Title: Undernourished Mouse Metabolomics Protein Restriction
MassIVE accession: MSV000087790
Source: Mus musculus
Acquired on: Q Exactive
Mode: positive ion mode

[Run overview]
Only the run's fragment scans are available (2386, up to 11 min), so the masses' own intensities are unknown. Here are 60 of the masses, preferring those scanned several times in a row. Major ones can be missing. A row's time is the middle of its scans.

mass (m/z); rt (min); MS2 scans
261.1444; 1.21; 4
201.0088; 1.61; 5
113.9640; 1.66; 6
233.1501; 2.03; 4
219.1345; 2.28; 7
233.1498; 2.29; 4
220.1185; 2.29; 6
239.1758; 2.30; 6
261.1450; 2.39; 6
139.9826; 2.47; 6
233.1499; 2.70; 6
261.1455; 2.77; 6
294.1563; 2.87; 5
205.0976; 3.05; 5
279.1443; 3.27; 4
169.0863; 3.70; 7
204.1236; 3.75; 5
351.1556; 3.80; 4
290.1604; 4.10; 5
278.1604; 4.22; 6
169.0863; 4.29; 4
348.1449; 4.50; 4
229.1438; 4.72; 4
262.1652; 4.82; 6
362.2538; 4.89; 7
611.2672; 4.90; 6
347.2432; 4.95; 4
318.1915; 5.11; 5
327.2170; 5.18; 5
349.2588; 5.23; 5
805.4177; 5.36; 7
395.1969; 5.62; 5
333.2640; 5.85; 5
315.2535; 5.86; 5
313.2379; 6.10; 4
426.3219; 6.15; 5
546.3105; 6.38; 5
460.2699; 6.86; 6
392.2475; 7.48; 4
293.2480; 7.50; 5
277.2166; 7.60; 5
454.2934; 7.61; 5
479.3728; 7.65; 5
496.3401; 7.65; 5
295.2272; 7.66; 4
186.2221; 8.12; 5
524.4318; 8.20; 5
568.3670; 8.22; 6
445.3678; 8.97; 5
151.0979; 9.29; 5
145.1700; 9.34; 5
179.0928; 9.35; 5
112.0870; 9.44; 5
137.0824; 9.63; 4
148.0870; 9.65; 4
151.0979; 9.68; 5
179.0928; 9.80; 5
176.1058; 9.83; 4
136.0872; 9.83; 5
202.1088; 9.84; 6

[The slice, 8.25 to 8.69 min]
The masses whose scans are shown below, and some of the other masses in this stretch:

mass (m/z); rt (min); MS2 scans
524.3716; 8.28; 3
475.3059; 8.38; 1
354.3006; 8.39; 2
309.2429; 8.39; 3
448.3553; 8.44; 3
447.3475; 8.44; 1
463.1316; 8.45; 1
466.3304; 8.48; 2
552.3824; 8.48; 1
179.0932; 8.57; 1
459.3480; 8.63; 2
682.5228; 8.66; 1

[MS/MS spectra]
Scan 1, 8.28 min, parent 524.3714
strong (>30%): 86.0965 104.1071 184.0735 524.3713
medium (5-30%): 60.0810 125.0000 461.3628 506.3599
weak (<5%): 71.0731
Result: [M+H]+ of LPC 18:0, C26H54NO7P (rule-based lipid annotation).
Fragment ions: 60.0810 = C3H10N+; 86.0965 = C5H12N+; 104.1071 = C5H14NO+; 125.0000 = C2H6O4P+; 184.0735 = C5H15NO4P+; 506.3599 = C26H53NO6P+ (loss of H2O); 524.3713 = C26H55NO7P+ precursor

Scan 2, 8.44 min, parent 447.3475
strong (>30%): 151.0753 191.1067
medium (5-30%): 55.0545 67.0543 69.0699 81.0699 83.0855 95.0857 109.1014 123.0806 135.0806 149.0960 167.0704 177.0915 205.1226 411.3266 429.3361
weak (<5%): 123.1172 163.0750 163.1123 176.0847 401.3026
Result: Ion formula C28H47O4+; adduct and structure open. Likely class: Prenol lipids.
Fragment ions: 55.0545 = C4H7+; 67.0543 = C5H7+; 69.0699 = C5H9+; 81.0699 = C6H9+; 83.0855 = C6H11+; 95.0857 = C7H11+; 109.1014 = C8H13+; 123.0806 = C8H11O+; 123.1172 = C9H15+; 135.0806 = C9H11O+; 149.0960 = C10H13O+; 151.0753 = C9H11O2+; 163.0750 = C10H11O2+; 163.1123 = C11H15O+; 167.0704 = C9H11O3+; 177.0915 = C11H13O2+; 191.1067 = C12H15O2+; 205.1226 = C13H17O2+; 411.3266 = C28H43O2+ (loss of 2 H2O); 429.3361 = C28H45O3+ (loss of H2O)

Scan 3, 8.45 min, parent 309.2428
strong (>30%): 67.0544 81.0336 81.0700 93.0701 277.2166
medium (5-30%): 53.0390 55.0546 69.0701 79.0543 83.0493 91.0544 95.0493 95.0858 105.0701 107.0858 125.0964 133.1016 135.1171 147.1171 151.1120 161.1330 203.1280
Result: Ion formula C19H33O3+; adduct and structure open. Likely class: Fatty Acyls.
Fragment ions: 53.0390 = C4H5+; 55.0546 = C4H7+; 67.0544 = C5H7+; 69.0701 = C5H9+; 79.0543 = C6H7+; 81.0336 = C5H5O+; 81.0700 = C6H9+; 83.0493 = C5H7O+; 91.0544 = C7H7+; 93.0701 = C7H9+; 95.0493 = C6H7O+; 95.0858 = C7H11+; 105.0701 = C8H9+; 107.0858 = C8H11+; 125.0964 = C8H13O+; 133.1016 = C10H13+; 135.1171 = C10H15+; 147.1171 = C11H15+; 151.1120 = C10H15O+; 161.1330 = C12H17+; 277.2166 = C18H29O2+ (loss of CH4O)

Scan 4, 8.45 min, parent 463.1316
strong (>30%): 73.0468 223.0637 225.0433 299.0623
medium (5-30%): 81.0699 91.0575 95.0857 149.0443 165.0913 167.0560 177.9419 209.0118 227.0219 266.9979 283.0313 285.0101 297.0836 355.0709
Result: Likely siloxane background ion.

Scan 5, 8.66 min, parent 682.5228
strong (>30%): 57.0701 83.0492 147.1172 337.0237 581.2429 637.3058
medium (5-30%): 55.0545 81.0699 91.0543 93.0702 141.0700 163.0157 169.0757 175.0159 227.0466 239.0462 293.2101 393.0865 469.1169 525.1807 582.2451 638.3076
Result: Fragments with one fitting formula: 147.1172 C11H15+, 141.0700 C11H9+, 93.0702 C7H9+, 91.0543 C7H7+, 83.0492 C5H7O+, 81.0699 C6H9+, 57.0701 C4H9+, 55.0545 C4H7+.

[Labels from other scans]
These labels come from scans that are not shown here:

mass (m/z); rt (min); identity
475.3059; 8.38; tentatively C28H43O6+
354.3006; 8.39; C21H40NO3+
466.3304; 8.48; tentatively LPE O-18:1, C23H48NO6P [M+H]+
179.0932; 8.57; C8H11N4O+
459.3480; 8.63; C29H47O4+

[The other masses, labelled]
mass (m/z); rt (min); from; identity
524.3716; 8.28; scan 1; LPC 18:0, C26H54NO7P [M+H]+
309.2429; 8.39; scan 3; C19H33O3+
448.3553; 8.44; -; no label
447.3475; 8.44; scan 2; C28H47O4+
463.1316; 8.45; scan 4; probably a siloxane background ion
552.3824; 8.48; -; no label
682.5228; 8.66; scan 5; no label